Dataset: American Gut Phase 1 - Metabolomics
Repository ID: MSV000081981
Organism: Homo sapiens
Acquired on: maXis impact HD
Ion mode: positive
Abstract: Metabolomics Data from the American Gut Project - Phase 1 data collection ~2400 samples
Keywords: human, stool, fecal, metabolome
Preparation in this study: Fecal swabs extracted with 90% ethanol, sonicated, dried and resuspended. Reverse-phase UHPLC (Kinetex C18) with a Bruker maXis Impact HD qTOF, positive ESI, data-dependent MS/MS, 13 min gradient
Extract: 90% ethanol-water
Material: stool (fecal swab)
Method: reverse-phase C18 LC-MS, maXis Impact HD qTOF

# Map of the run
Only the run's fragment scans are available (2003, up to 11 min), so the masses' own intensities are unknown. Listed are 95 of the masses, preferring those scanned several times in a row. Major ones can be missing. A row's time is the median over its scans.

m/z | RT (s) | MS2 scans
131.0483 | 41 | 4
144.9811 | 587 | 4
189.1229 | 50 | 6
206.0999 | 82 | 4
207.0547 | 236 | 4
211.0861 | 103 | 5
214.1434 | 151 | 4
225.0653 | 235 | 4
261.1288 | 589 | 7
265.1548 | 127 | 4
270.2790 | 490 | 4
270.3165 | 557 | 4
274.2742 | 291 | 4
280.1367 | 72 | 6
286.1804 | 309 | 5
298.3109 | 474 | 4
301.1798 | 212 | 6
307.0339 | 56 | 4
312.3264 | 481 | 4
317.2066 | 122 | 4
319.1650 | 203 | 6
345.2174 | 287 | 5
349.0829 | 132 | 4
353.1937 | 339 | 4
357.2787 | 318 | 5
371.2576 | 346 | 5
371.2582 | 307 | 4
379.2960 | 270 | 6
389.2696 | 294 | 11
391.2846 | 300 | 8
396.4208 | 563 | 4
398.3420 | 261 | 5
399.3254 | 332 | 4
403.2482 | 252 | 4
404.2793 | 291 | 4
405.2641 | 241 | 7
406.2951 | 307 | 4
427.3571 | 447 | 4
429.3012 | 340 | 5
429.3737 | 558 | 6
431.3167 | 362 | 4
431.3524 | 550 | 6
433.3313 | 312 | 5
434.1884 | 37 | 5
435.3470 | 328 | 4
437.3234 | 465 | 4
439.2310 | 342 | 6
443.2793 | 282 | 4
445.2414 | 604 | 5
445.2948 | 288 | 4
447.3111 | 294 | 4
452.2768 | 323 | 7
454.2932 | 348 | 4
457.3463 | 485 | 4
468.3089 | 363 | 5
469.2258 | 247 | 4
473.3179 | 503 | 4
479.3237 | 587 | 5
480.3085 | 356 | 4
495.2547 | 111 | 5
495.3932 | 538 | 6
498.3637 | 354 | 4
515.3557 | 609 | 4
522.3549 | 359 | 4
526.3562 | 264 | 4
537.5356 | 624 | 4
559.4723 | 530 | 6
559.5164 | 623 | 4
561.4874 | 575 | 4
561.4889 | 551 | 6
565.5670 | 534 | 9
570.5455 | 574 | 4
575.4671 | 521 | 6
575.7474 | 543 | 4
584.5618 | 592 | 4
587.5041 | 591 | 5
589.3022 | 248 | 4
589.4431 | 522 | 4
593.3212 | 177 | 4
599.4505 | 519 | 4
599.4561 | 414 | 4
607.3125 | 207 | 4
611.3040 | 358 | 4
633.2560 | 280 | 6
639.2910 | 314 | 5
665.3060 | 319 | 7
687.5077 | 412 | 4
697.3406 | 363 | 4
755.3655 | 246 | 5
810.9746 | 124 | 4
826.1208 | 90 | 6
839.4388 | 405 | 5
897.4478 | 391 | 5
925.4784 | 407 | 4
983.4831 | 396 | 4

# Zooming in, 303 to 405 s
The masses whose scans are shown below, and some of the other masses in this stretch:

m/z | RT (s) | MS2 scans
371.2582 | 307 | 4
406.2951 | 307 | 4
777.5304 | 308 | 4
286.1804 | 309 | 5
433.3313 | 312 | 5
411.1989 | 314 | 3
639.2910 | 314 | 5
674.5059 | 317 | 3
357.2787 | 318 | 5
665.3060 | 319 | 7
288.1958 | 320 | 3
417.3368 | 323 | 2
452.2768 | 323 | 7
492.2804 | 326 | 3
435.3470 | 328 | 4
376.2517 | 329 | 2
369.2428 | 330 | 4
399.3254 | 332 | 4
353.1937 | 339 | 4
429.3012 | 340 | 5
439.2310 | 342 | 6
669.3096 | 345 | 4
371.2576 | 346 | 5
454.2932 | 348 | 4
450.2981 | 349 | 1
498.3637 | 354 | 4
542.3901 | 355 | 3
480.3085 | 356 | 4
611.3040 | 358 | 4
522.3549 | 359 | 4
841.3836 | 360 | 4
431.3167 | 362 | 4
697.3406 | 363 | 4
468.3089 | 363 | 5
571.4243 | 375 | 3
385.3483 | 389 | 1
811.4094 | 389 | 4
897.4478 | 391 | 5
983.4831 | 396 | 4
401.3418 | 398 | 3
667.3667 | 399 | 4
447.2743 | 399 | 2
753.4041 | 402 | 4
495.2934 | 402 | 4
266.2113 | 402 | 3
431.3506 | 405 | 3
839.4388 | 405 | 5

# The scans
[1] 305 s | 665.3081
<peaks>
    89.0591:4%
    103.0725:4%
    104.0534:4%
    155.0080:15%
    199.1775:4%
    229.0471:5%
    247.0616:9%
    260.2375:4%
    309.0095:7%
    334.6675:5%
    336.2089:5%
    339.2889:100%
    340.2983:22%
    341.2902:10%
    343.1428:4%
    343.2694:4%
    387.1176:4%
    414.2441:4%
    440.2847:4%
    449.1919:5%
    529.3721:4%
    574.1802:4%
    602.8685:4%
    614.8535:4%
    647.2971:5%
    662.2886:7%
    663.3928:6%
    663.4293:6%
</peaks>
Ranked ion formulas (unconfirmed): C33H49N2O10S+, score 0.22.

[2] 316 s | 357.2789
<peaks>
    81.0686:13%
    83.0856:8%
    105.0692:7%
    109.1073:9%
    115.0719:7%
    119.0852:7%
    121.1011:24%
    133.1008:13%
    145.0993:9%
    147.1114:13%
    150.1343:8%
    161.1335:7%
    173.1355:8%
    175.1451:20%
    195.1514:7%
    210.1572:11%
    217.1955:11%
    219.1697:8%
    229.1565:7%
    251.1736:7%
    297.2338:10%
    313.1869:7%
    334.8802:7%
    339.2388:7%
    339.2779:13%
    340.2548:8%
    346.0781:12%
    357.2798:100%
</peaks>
Tentative composition C24H37O2+.

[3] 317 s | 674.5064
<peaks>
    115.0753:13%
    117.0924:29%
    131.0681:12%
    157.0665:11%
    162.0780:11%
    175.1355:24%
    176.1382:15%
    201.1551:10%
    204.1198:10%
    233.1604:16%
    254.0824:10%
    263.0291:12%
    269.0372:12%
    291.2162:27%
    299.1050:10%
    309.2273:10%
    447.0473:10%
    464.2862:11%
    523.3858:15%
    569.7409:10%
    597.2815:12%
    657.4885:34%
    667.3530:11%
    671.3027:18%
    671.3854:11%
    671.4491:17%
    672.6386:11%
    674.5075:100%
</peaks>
By mass alone: 115.0753 C6H11O2+.

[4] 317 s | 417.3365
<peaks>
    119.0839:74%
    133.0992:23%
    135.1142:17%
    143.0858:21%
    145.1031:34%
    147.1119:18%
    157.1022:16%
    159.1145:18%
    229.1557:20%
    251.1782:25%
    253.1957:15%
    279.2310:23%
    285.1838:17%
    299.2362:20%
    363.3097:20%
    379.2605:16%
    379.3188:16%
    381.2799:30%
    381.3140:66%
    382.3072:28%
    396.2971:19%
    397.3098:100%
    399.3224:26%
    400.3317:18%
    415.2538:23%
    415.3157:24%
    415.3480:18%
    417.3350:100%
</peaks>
The ion is C27H45O3+. Some main peaks are unassigned, so the spectrum may be mixed.

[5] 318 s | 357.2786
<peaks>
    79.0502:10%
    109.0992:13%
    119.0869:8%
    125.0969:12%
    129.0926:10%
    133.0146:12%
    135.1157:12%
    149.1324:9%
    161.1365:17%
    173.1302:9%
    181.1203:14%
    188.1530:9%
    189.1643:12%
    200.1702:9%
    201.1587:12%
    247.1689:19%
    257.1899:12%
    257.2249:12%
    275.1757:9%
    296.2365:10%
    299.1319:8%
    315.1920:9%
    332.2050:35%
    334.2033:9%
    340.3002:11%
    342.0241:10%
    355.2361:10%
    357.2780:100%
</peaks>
Tentative composition C24H37O2+.

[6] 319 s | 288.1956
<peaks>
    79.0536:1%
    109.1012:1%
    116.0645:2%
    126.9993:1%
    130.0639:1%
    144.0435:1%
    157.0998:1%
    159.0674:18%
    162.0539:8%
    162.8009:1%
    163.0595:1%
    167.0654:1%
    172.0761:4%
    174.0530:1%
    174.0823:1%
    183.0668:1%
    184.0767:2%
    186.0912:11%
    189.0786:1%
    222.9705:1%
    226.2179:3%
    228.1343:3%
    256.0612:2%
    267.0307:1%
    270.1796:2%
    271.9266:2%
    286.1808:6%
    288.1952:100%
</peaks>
The ion is C18H26NO2+. (p = 1.00). Class: Quinolines and derivatives.
Annotated peaks:
m/z 79.0536 C6H7+
m/z 109.1012 C8H13+ (loss of C10H13NO2)
m/z 130.0639 C9H8N+ (loss of C9H18O2)
m/z 144.0435 C9H6NO+ (loss of C9H20O)
m/z 157.0998 C12H13+ (loss of C6H13NO2)
m/z 159.0674 C10H9NO+•
m/z 162.0539 C9H8NO2+ (loss of C9H18)
m/z 186.0912 C12H12NO+ (loss of C6H14O)
m/z 288.1952 precursor

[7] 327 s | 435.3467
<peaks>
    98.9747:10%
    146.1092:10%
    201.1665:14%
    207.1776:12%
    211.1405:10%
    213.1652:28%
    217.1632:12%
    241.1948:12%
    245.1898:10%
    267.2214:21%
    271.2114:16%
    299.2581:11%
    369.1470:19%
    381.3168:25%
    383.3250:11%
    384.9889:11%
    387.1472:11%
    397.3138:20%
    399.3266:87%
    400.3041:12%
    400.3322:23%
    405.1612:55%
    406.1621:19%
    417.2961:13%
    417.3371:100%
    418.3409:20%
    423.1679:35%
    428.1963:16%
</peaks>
Tentative composition C27H47O4+.

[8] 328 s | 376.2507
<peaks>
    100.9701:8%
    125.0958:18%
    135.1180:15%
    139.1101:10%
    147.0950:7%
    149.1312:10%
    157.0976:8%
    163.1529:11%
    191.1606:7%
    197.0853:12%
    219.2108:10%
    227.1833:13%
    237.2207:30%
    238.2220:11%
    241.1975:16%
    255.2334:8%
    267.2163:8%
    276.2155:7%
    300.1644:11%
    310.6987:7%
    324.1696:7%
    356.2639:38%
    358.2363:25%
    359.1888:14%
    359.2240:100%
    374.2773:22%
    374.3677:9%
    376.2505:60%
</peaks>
Mass differences fit NH3 to 359.2240. By mass alone: 149.1312 C11H17+, 125.0958 C8H13O+.

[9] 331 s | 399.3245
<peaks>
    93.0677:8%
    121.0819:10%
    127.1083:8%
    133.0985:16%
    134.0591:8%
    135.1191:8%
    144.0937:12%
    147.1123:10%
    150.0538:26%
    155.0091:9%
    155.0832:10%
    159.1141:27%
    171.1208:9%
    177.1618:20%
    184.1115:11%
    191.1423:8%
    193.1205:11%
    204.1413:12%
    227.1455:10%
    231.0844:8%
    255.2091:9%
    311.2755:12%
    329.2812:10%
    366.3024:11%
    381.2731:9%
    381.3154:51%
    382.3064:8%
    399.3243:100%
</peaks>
Tentative composition C27H43O2+.

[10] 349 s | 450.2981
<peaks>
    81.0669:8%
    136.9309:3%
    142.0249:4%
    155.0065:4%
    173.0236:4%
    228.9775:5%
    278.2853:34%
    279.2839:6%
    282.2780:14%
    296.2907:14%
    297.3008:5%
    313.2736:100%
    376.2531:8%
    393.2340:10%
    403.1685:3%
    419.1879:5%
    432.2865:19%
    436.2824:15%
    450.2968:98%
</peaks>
Tentative composition C29H40NO3+. A better scan would help confirm this.

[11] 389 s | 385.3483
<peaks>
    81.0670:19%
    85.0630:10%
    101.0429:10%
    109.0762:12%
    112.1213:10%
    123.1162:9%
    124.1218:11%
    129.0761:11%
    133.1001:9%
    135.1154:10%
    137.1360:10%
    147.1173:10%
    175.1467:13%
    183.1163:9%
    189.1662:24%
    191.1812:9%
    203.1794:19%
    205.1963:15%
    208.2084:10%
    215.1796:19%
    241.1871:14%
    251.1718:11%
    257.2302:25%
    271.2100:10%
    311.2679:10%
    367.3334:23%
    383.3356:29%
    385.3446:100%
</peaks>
The ion is C27H45O+. A better scan would help confirm this.

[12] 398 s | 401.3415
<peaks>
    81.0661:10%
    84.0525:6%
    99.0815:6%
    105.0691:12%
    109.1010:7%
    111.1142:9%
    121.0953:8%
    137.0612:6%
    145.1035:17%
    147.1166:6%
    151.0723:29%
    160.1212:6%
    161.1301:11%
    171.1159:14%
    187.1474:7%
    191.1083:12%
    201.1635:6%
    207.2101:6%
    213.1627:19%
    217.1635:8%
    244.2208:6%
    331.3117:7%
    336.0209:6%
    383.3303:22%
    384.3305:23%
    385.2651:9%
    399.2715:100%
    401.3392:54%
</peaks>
Likely formula C27H44O2 ([M+H]+, ion C27H45O2+). Some main peaks are unassigned, so the spectrum may be mixed.

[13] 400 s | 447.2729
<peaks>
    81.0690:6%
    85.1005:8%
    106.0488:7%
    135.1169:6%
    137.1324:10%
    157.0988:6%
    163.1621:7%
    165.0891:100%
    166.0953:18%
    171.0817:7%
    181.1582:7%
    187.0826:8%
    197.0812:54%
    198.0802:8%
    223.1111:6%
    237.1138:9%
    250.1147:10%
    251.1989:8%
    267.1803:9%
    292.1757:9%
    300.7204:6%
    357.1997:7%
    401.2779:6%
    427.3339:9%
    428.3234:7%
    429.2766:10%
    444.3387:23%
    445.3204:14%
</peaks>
By mass alone: 137.1324 C10H17+, 135.1169 C10H15+, 106.0488 C3H8NO3+, 85.1005 C6H13+, 81.0690 C6H9+.

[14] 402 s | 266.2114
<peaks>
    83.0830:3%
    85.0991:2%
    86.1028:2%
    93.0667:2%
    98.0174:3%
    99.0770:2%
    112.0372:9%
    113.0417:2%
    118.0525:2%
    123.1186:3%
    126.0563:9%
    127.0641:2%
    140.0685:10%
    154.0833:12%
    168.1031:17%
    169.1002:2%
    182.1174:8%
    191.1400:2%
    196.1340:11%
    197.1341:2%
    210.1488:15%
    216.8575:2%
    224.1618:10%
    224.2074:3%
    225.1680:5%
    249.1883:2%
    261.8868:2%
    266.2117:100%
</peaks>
Tentative composition C16H28NO2+. A better scan would help confirm this.

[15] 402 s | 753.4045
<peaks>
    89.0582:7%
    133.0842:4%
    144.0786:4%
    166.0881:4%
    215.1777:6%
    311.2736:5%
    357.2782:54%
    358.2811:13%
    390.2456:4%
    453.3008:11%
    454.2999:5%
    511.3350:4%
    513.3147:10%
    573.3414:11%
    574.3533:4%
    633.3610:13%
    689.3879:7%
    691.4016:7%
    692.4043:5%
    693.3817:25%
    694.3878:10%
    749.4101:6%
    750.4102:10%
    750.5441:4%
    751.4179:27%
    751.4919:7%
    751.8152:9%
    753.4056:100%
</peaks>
Mass differences fit C2H4O2 to 693.3817, CH2O2 + H2O to 689.3879, C6H12O6 to 573.3414.

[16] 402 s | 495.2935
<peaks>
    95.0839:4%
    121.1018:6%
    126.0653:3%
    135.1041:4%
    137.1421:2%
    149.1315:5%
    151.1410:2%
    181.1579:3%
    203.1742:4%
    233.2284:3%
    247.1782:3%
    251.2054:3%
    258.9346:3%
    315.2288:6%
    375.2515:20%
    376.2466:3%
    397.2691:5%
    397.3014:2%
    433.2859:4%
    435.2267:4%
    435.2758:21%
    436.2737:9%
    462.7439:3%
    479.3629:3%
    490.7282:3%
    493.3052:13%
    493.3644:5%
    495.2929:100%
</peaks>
The ion is C25H44NaO8+. A better scan would help confirm this.

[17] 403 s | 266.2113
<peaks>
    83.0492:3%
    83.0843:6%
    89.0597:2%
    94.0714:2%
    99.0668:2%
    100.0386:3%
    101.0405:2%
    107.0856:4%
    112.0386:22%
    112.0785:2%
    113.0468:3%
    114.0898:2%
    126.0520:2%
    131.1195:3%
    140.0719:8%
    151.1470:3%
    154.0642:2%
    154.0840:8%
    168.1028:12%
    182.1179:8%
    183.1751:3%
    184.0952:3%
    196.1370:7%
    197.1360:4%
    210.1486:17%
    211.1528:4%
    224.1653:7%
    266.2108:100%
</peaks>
Likely formula C16H27NO2 ([M+H]+, ion C16H28NO2+).

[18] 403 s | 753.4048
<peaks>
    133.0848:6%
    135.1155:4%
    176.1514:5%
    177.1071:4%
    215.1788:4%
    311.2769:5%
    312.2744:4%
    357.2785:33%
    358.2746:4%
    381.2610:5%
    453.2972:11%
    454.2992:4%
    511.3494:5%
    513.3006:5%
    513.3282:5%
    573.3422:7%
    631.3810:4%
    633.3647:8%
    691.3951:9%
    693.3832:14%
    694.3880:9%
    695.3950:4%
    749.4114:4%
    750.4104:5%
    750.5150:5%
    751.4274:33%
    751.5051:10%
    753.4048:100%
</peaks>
Mass differences fit C2H4O2 to 693.3832, C6H12O6 to 573.3422. By mass alone: 135.1155 C10H15+.

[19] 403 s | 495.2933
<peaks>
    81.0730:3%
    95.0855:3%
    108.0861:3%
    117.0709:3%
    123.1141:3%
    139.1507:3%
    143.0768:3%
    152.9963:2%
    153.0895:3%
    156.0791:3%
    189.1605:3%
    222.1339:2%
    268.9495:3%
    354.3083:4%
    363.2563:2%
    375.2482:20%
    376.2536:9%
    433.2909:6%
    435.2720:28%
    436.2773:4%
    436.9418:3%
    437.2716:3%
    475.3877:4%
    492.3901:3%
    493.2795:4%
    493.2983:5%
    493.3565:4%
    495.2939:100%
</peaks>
Tentative composition C25H44NaO8+. A better scan would help confirm this. (p = 0.87).
Annotated peaks:
m/z 95.0855 C7H11+
m/z 153.0895 C9H13O2+
m/z 375.2482 C21H36NaO4+ (loss of C4H8O4)
m/z 433.2909 C24H42NaO5+ (loss of CH2O3)
m/z 495.2939 precursor

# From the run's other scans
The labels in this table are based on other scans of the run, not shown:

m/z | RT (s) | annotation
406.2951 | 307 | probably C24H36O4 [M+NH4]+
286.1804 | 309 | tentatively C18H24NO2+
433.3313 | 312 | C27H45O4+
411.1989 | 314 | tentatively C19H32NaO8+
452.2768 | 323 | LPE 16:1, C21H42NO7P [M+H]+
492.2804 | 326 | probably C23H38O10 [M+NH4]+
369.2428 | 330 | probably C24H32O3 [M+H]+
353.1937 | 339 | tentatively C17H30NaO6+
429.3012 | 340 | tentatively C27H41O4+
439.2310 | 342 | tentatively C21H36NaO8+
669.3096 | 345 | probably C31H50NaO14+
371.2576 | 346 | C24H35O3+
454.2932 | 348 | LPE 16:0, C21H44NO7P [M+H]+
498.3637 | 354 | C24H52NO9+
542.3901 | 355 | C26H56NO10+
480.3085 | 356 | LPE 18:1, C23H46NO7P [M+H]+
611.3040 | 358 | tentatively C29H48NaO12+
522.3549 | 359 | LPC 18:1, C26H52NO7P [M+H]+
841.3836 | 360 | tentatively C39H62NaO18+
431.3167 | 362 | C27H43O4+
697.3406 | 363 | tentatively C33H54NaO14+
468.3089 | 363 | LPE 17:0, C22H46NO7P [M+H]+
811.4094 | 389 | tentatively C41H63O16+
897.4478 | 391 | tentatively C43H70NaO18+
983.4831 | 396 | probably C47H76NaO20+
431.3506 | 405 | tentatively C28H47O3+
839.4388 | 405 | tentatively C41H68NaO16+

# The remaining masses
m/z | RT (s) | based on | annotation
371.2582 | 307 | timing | probably [M+H-H2O]+ of the molecule that gives 406.2951 (C24H36O4)
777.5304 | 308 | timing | probably [2M+H]+ of the molecule that gives 406.2951 (C24H36O4)
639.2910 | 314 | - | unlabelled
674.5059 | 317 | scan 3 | unlabelled
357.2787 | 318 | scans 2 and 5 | tentatively C24H37O2+
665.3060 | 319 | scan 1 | unlabelled
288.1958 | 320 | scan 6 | C18H26NO2+
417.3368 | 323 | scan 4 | probably C27H45O3+ (the spectrum may be mixed)
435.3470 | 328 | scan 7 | tentatively C27H47O4+
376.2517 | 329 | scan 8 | unlabelled
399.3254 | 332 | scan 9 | tentatively C27H43O2+
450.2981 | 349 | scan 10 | tentatively C29H40NO3+
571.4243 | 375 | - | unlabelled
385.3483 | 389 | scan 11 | probably C27H45O+
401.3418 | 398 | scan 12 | probably C27H44O2 [M+H]+ (the spectrum may be mixed)
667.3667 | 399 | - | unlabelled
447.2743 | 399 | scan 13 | unlabelled
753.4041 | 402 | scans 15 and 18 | unlabelled
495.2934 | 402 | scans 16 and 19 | probably C25H44NaO8+
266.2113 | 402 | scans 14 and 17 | probably C16H27NO2 [M+H]+

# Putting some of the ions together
- At 307 s, 3 masses probably come from one molecule, C24H36O4: 406.2951 [M+NH4]+, 371.2582 [M+H-H2O]+ and 777.5304 [2M+H]+.